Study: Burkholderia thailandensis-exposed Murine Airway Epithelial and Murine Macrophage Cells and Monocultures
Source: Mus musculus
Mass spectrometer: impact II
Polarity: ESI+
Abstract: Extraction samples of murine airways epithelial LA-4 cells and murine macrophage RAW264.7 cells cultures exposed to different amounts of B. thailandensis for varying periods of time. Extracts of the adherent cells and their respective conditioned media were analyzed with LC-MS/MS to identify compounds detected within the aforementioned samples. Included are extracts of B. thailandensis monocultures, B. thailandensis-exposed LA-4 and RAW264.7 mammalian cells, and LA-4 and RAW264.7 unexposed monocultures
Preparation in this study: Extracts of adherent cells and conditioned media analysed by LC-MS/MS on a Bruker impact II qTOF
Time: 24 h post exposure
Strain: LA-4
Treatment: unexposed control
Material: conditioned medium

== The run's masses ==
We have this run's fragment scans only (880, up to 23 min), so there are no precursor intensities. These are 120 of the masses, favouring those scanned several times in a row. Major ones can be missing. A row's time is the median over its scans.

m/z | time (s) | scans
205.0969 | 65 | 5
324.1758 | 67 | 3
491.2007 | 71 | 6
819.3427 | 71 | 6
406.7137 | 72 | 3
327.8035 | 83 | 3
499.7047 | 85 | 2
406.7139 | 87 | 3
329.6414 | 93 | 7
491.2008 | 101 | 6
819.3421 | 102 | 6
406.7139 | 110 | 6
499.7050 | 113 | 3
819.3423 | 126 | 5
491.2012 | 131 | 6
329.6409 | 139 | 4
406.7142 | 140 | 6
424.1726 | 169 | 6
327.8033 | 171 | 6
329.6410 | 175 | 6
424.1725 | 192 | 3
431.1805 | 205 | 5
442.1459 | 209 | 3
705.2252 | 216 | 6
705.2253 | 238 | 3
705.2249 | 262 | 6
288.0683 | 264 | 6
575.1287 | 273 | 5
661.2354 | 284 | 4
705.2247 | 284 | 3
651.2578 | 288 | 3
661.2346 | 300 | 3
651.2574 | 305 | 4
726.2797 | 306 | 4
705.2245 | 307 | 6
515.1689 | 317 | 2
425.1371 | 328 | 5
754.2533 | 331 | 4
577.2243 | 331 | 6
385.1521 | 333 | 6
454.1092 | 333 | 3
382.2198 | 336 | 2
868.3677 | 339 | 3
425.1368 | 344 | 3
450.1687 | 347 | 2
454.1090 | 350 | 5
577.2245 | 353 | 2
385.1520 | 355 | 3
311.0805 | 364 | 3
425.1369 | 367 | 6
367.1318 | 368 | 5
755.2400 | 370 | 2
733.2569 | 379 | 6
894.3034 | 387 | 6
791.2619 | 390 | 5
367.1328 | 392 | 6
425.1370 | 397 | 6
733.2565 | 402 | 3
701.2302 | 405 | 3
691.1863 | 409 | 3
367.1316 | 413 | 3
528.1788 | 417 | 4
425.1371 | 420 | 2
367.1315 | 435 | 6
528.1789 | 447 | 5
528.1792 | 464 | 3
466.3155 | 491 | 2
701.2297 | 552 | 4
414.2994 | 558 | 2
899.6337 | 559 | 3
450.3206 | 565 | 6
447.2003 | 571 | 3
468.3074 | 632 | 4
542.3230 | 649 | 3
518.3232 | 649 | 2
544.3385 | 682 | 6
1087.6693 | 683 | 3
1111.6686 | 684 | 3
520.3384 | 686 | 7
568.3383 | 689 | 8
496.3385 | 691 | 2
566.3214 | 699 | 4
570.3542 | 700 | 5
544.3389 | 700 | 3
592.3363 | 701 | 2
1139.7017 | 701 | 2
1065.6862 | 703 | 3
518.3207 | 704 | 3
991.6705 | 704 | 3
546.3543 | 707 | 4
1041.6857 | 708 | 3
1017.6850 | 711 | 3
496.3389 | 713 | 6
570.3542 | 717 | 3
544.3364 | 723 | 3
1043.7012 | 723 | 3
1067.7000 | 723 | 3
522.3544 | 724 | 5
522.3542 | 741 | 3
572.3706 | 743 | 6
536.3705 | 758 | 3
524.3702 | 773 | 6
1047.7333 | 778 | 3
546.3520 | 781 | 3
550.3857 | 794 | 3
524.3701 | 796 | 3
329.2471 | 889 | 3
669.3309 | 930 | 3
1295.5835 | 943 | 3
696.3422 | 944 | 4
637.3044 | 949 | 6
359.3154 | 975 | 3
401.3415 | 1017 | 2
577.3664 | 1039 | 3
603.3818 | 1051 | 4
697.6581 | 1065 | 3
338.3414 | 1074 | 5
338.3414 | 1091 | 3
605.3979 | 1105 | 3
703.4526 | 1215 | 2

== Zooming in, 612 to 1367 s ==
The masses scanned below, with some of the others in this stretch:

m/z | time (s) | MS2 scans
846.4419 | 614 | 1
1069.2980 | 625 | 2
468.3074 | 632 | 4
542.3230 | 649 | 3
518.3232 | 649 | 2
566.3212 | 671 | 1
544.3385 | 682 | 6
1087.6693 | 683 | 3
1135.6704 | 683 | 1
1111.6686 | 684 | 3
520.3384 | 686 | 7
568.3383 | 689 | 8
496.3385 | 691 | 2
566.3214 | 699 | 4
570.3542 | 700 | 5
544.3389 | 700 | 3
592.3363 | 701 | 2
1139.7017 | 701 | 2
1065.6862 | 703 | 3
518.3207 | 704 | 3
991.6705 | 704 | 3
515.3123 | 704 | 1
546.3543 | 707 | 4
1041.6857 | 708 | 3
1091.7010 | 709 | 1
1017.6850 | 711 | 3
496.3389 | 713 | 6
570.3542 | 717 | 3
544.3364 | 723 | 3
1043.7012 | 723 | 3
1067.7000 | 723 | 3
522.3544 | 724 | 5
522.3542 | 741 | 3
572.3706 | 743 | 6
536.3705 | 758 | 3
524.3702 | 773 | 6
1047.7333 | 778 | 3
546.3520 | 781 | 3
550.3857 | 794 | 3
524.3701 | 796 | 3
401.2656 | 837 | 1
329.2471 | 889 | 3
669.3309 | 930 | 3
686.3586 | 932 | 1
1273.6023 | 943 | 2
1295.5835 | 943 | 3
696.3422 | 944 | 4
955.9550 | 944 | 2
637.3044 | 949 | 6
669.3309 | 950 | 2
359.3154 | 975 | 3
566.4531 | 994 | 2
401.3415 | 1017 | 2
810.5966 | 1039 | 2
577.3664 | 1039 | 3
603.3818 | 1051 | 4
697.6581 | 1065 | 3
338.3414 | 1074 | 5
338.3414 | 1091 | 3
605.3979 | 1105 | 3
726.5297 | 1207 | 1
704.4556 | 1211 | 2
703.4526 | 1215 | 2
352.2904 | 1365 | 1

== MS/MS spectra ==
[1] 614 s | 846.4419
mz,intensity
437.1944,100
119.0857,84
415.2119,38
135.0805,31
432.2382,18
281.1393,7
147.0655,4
By mass alone: 135.0805 C9H11O+, 119.0857 C9H11+.

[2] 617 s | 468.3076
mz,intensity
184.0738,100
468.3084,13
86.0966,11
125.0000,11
Composition C22H47NO7P+; not identified further.
Peak formulas, by exact mass: m/z 468.3084 precursor; m/z 184.0738 C5H15NO4P+; m/z 125.0000 C2H6O4P+; m/z 86.0966 C5H12N+

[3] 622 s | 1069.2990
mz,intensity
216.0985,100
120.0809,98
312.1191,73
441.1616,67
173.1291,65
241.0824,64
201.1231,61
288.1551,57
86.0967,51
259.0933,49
By mass alone: 120.0809 C8H10N+, 86.0967 C5H12N+. Often a marker: 120.0809 (phenylalanine immonium), 86.0967 (leucine or isoleucine immonium); isomers are possible.

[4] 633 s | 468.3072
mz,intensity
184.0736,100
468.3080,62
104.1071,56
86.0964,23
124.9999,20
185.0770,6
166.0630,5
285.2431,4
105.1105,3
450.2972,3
Lipid: LPC 14:0 (C22H46NO7P, [M+H]+). The spectrum gives chain length, not branching or attachment site.
Peak formulas, by exact mass: m/z 468.3080 precursor; m/z 285.2431 C17H33O3+; m/z 184.0736 C5H15NO4P+; m/z 166.0630 C5H13NO3P+; m/z 124.9999 C2H6O4P+; m/z 104.1071 C5H14NO+; m/z 86.0964 C5H12N+

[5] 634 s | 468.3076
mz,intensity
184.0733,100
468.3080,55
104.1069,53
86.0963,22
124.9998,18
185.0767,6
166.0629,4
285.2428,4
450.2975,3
Level 3: LPC 14:0 | C22H46NO7P | [M+H]+.
Peak formulas, by exact mass: m/z 468.3080 precursor; m/z 184.0733 C5H15NO4P+; m/z 166.0629 C5H13NO3P+; m/z 124.9998 C2H6O4P+; m/z 104.1069 C5H14NO+; m/z 86.0963 C5H12N+

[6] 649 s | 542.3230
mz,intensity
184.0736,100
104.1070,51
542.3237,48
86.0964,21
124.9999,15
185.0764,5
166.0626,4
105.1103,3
Fragments are those of a lysophosphatidylcholine. Mass fits LPC 20:5, C28H48NO7P, as [M+H]+.
Peak formulas, by exact mass: m/z 542.3237 precursor; m/z 184.0736 C5H15NO4P+; m/z 124.9999 C2H6O4P+; m/z 104.1070 C5H14NO+; m/z 86.0964 C5H12N+

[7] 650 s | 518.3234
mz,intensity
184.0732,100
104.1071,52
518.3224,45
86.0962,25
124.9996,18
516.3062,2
lysophosphatidylcholine; LPC 18:3; C26H48NO7P; [M+H]+. Double-bond position and branching are not determined.
Peak formulas, by exact mass: m/z 518.3224 precursor; m/z 184.0732 C5H15NO4P+; m/z 124.9996 C2H6O4P+; m/z 104.1071 C5H14NO+; m/z 86.0962 C5H12N+

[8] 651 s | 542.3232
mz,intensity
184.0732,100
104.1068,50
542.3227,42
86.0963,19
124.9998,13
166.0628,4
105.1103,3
[M+H]+ of LPC 20:5, C28H48NO7P (rule-based lipid annotation). Double-bond position and branching are not determined.
Peak formulas, by exact mass: m/z 542.3227 precursor; m/z 184.0732 C5H15NO4P+; m/z 124.9998 C2H6O4P+; m/z 104.1068 C5H14NO+; m/z 86.0963 C5H12N+

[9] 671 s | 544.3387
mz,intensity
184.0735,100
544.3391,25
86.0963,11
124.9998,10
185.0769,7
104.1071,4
LPC 20:4, C28H50NO7P, [M+H]+; lysophosphatidylcholine by its class-specific fragments.
Peak formulas, by exact mass: m/z 544.3391 precursor; m/z 184.0735 C5H15NO4P+; m/z 124.9998 C2H6O4P+; m/z 86.0963 C5H12N+

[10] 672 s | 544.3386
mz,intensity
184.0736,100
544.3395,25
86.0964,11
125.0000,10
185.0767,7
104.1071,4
LPC 20:4, C28H50NO7P, [M+H]+; lysophosphatidylcholine by its class-specific fragments. The chain is known only by its carbons and double bonds.
Peak formulas, by exact mass: m/z 544.3395 precursor; m/z 184.0736 C5H15NO4P+; m/z 125.0000 C2H6O4P+; m/z 86.0964 C5H12N+

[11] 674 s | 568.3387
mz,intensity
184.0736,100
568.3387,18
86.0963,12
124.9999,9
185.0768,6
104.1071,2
[M+H]+ of LPC 22:6, C30H50NO7P (rule-based lipid annotation).
Peak formulas, by exact mass: m/z 568.3387 precursor; m/z 184.0736 C5H15NO4P+; m/z 124.9999 C2H6O4P+; m/z 86.0963 C5H12N+

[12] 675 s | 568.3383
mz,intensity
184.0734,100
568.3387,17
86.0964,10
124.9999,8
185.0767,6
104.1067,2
Level 3: LPC 22:6 | C30H50NO7P | [M+H]+.
Peak formulas, by exact mass: m/z 568.3387 precursor; m/z 184.0734 C5H15NO4P+; m/z 124.9999 C2H6O4P+; m/z 86.0964 C5H12N+

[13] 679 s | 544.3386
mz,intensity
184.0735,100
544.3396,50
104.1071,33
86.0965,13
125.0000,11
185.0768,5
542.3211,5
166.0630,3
LPC 20:4, C28H50NO7P, [M+H]+; lysophosphatidylcholine by its class-specific fragments. Double-bond position and branching are not determined.
Peak formulas, by exact mass: m/z 544.3396 precursor; m/z 184.0735 C5H15NO4P+; m/z 125.0000 C2H6O4P+; m/z 104.1071 C5H14NO+; m/z 86.0965 C5H12N+

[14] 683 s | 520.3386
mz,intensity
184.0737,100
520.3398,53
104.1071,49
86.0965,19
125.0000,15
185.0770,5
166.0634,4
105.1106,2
Lipid: LPC 18:2 (C26H50NO7P, [M+H]+). The chain is known only by its carbons and double bonds.
Peak formulas, by exact mass: m/z 520.3398 precursor; m/z 184.0737 C5H15NO4P+; m/z 166.0634 C5H13NO3P+; m/z 125.0000 C2H6O4P+; m/z 104.1071 C5H14NO+; m/z 86.0965 C5H12N+

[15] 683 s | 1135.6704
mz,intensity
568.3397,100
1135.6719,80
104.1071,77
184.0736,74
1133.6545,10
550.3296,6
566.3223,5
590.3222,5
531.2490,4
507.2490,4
Composition C60H101N2O14P2+; not identified further.
Peak formulas, by exact mass: m/z 1135.6719 precursor; m/z 184.0736 C5H15NO4P+; m/z 104.1071 C5H14NO+

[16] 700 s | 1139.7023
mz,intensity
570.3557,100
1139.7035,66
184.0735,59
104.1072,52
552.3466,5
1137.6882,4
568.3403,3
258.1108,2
Ion formula probably C60H105N2O14P2+. Likely class: Glycerophospholipids.
Peak formulas, by exact mass: m/z 1139.7035 precursor; m/z 184.0735 C5H15NO4P+; m/z 104.1072 C5H14NO+

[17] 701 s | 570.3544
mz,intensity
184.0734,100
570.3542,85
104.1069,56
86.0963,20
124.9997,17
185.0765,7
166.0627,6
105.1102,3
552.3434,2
Level 3: LPC 22:5 | C30H52NO7P | [M+H]+.
Peak formulas, by exact mass: m/z 570.3542 precursor; m/z 184.0734 C5H15NO4P+; m/z 166.0627 C5H13NO3P+; m/z 124.9997 C2H6O4P+; m/z 104.1069 C5H14NO+; m/z 86.0963 C5H12N+

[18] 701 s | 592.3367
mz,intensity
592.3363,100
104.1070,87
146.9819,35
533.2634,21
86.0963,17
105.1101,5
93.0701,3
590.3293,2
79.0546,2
Elutes with scan 17, and together they fit one molecule, C30H52NO7P, as [M+H]+ there and [M+Na]+ here. Likely the lipid LPC 22:5 (C30H52NO7P, [M+Na]+).
Peak formulas, by exact mass: m/z 533.2634 C27H43NaO7P+ (C3H9N lost); m/z 146.9819 C2H5NaO4P+; m/z 104.1070 C5H14NO+; m/z 86.0963 C5H12N+

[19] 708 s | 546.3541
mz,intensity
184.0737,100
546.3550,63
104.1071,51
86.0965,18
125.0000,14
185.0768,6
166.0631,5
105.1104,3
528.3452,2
lysophosphatidylcholine; LPC 20:3; C28H52NO7P; [M+H]+. The chain is known only by its carbons and double bonds.
Peak formulas, by exact mass: m/z 546.3550 precursor; m/z 184.0737 C5H15NO4P+; m/z 166.0631 C5H13NO3P+; m/z 125.0000 C2H6O4P+; m/z 104.1071 C5H14NO+; m/z 86.0965 C5H12N+

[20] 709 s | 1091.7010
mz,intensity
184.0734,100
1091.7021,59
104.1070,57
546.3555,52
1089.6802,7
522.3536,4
Elutes with scan 19, and together they fit one molecule, C28H52NO7P, as [M+H]+ there and [2M+H]+ here. So this ion is probably C56H105N2O14P2+.
Peak formulas, by exact mass: m/z 1091.7021 precursor; m/z 184.0734 C5H15NO4P+; m/z 104.1070 C5H14NO+

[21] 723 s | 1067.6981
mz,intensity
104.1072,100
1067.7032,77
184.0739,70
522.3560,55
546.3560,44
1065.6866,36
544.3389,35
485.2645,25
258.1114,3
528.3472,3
A weak lead: LPC 19:2, C27H52NO7P, [2M+H]+. Another ion of the same compound would help confirm this.
Peak formulas, by exact mass: m/z 1067.7032 precursor; m/z 184.0739 C5H15NO4P+; m/z 104.1072 C5H14NO+

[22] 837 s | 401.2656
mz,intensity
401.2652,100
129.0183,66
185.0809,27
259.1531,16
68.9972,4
Ion formula probably C23H38NaO4+.
Peak formulas, by exact mass: m/z 401.2652 precursor; m/z 185.0809 C9H13O4+; m/z 129.0183 C5H5O4+; m/z 68.9972 C3HO2+

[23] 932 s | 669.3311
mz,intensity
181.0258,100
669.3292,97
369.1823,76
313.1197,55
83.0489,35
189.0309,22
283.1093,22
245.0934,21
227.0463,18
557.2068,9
C34H55O9P2+; most likely C34H54O9P2 as [M+H]+. No structure assigned. This scan alone may not settle the call.
Ranked candidates for C34H54O9P2 [M+H]+: COP(=O)(OCC1(CO)COP(=O)(Oc2ccc(C(C)(C)C)cc2C(C)(C)C)OC1)Oc1ccc(C(C)(C)C)cc1C(C)(C)C (in silico), p=0.15; something else, p=0.85
Peak formulas, by exact mass: m/z 669.3292 precursor; m/z 557.2068 C26H39O9P2+; m/z 369.1823 C19H30O5P+; m/z 313.1197 C15H22O5P+; m/z 283.1093 C14H20O4P+; m/z 245.0934 C11H18O4P+; m/z 227.0463 C10H12O4P+; m/z 189.0309 C7H10O4P+; m/z 181.0258 C5H10O5P+; m/z 83.0489 C5H7O+

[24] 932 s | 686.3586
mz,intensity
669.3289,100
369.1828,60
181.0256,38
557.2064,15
Elutes with scan 23, and the two masses fit one molecule, C34H54O9P2, as [M+H]+ there and [M+NH4]+ here. That would make the ion C34H58NO9P2+.
Peak formulas, by exact mass: m/z 557.2064 C26H39O9P2+; m/z 369.1828 C19H30O5P+; m/z 181.0256 C5H10O5P+

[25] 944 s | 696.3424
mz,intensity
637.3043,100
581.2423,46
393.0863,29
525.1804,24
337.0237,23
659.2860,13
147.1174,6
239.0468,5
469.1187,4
By mass alone: 147.1174 C11H15+. Candidate ion formulas, none certain: C44H46N3O5+ 0.13.

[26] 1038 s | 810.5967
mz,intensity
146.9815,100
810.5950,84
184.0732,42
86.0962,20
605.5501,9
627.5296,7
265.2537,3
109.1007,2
By mass alone: 86.0962 C5H12N+. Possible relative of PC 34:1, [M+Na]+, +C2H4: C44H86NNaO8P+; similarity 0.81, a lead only.

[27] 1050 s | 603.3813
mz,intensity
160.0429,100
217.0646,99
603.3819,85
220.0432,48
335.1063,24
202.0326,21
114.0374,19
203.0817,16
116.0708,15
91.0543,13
Ion formula probably C34H55N2O5S+.
Peak formulas, by exact mass: m/z 603.3819 precursor; m/z 335.1063 C16H19N2O4S+; m/z 220.0432 C11H10NO2S+; m/z 203.0817 C11H11N2O2+; m/z 202.0326 C11H8NOS+; m/z 116.0708 C5H10NO2+; m/z 114.0374 C5H8NS+; m/z 91.0543 C7H7+

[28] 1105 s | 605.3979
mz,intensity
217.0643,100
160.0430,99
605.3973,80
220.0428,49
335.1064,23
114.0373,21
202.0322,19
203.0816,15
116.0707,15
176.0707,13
C34H57N2O5S+; most likely C34H56N2O5S as [M+H]+. No structure assigned.
Ranked candidates for C34H56N2O5S [M+H]+: CCCCCCCCCCCCCCCCCCOC(=O)C(NC(=O)Cc1ccccc1)C1NC(C(=O)O)C(C)(C)S1 (in silico), p=0.21; something else, p=0.79
Peak formulas, by exact mass: m/z 605.3973 precursor; m/z 335.1064 C16H19N2O4S+; m/z 220.0428 C11H10NO2S+; m/z 203.0816 C11H11N2O2+; m/z 202.0322 C11H8NOS+; m/z 176.0707 C10H10NO2+; m/z 116.0707 C5H10NO2+; m/z 114.0373 C5H8NS+

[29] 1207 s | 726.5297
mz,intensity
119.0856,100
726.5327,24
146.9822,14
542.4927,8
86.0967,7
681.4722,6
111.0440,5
By mass alone: 119.0856 C9H11+, 111.0440 C6H7O2+, 86.0967 C5H12N+.

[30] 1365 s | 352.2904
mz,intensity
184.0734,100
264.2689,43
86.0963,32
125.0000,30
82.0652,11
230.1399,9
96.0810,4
By mass alone: 86.0963 C5H12N+, 82.0652 C5H8N+.

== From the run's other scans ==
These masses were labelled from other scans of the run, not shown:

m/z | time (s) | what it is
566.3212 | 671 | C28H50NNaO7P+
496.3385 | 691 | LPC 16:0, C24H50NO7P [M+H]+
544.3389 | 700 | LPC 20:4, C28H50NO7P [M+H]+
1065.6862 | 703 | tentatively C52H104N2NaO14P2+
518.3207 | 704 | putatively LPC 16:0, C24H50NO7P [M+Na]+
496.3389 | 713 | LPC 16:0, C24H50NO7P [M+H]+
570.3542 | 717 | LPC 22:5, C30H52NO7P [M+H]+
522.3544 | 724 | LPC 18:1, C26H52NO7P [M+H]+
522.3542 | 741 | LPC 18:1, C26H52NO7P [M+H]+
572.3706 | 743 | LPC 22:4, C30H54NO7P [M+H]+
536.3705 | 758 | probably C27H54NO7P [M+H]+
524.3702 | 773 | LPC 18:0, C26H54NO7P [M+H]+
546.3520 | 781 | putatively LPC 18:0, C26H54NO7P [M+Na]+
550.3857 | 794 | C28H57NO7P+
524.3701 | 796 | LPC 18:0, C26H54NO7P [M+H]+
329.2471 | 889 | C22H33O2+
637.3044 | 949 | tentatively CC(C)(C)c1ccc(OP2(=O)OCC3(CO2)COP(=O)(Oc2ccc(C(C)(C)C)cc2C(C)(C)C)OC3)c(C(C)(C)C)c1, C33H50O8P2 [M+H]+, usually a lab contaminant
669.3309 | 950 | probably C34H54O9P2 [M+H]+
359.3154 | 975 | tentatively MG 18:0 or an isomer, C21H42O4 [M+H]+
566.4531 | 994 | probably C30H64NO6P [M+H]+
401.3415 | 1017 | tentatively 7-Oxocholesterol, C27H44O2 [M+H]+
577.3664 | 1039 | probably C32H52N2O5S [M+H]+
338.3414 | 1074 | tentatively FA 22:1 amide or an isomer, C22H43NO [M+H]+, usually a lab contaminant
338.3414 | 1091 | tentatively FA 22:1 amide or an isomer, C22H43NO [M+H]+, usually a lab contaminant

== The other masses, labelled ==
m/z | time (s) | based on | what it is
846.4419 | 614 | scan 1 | unknown
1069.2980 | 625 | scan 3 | unknown
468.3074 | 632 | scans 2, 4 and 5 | LPC 14:0, C22H46NO7P [M+H]+
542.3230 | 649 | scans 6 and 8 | LPC 20:5, C28H48NO7P [M+H]+
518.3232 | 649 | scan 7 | LPC 18:3, C26H48NO7P [M+H]+
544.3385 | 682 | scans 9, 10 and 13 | LPC 20:4, C28H50NO7P [M+H]+
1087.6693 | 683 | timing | probably [2M+H]+ of the molecule that gives 544.3385 (LPC 20:4)
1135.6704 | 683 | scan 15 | C60H101N2O14P2+
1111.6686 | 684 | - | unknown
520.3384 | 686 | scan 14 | LPC 18:2, C26H50NO7P [M+H]+
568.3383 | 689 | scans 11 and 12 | LPC 22:6, C30H50NO7P [M+H]+
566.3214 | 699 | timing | probably [M+Na]+ of the molecule that gives 544.3389 (LPC 20:4)
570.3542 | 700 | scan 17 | LPC 22:5, C30H52NO7P [M+H]+
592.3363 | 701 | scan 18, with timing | probably [M+Na]+ of the molecule that gives 570.3542 (LPC 22:5)
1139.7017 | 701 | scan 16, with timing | probably [2M+H]+ of the molecule that gives 570.3542 (LPC 22:5)
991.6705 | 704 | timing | probably [2M+H]+ of the molecule that gives 518.3207 (putatively LPC 16:0)
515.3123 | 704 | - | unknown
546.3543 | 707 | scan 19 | LPC 20:3, C28H52NO7P [M+H]+
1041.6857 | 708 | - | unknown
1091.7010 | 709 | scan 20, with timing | probably [2M+H]+ of the molecule that gives 546.3543 (LPC 20:3)
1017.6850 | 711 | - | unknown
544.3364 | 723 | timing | probably [M+Na]+ of the molecule that gives 522.3544 (LPC 18:1)
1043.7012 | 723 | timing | probably [2M+H]+ of the molecule that gives 522.3544 (LPC 18:1)
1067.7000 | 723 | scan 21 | tentatively LPC 19:2, C27H52NO7P [2M+H]+
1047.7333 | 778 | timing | probably [2M+H]+ of the molecule that gives 524.3702 (LPC 18:0)
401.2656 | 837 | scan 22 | tentatively C23H38NaO4+
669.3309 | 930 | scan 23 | probably C34H54O9P2 [M+H]+
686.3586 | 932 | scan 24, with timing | probably [M+NH4]+ of the molecule that gives 669.3309 (C34H54O9P2)
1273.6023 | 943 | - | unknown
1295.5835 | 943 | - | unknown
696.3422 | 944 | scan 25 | unknown
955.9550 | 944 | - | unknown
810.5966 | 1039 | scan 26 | unknown
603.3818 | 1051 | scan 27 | tentatively C34H55N2O5S+
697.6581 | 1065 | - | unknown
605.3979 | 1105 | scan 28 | probably C34H56N2O5S [M+H]+
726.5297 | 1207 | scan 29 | unknown
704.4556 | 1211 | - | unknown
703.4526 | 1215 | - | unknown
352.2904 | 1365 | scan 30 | unknown

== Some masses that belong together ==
- At 682 s, 2 masses probably come from one molecule, LPC 20:4 (C28H50NO7P): 544.3385 [M+H]+ and 1087.6693 [2M+H]+.
- At 700 s, 3 masses probably come from one molecule, LPC 22:5 (C30H52NO7P): 570.3542 [M+H]+, 592.3363 [M+Na]+ and 1139.7017 [2M+H]+.
- At 700 s, 2 masses probably come from one molecule, LPC 20:4 (C28H50NO7P): 544.3389 [M+H]+ and 566.3214 [M+Na]+.
- At 704 s, 2 masses probably come from one molecule, putatively LPC 16:0 (C24H50NO7P): 518.3207 [M+Na]+ and 991.6705 [2M+H]+.
- At 707 s, 2 masses probably come from one molecule, LPC 20:3 (C28H52NO7P): 546.3543 [M+H]+ and 1091.7010 [2M+H]+.
- At 724 s, 3 masses probably come from one molecule, LPC 18:1 (C26H52NO7P): 522.3544 [M+H]+, 544.3364 [M+Na]+ and 1043.7012 [2M+H]+.
- At 773 s, 2 masses probably come from one molecule, LPC 18:0 (C26H54NO7P): 524.3702 [M+H]+ and 1047.7333 [2M+H]+.
- At 930 s, 2 masses probably come from one molecule, C34H54O9P2: 669.3309 [M+H]+ and 686.3586 [M+NH4]+.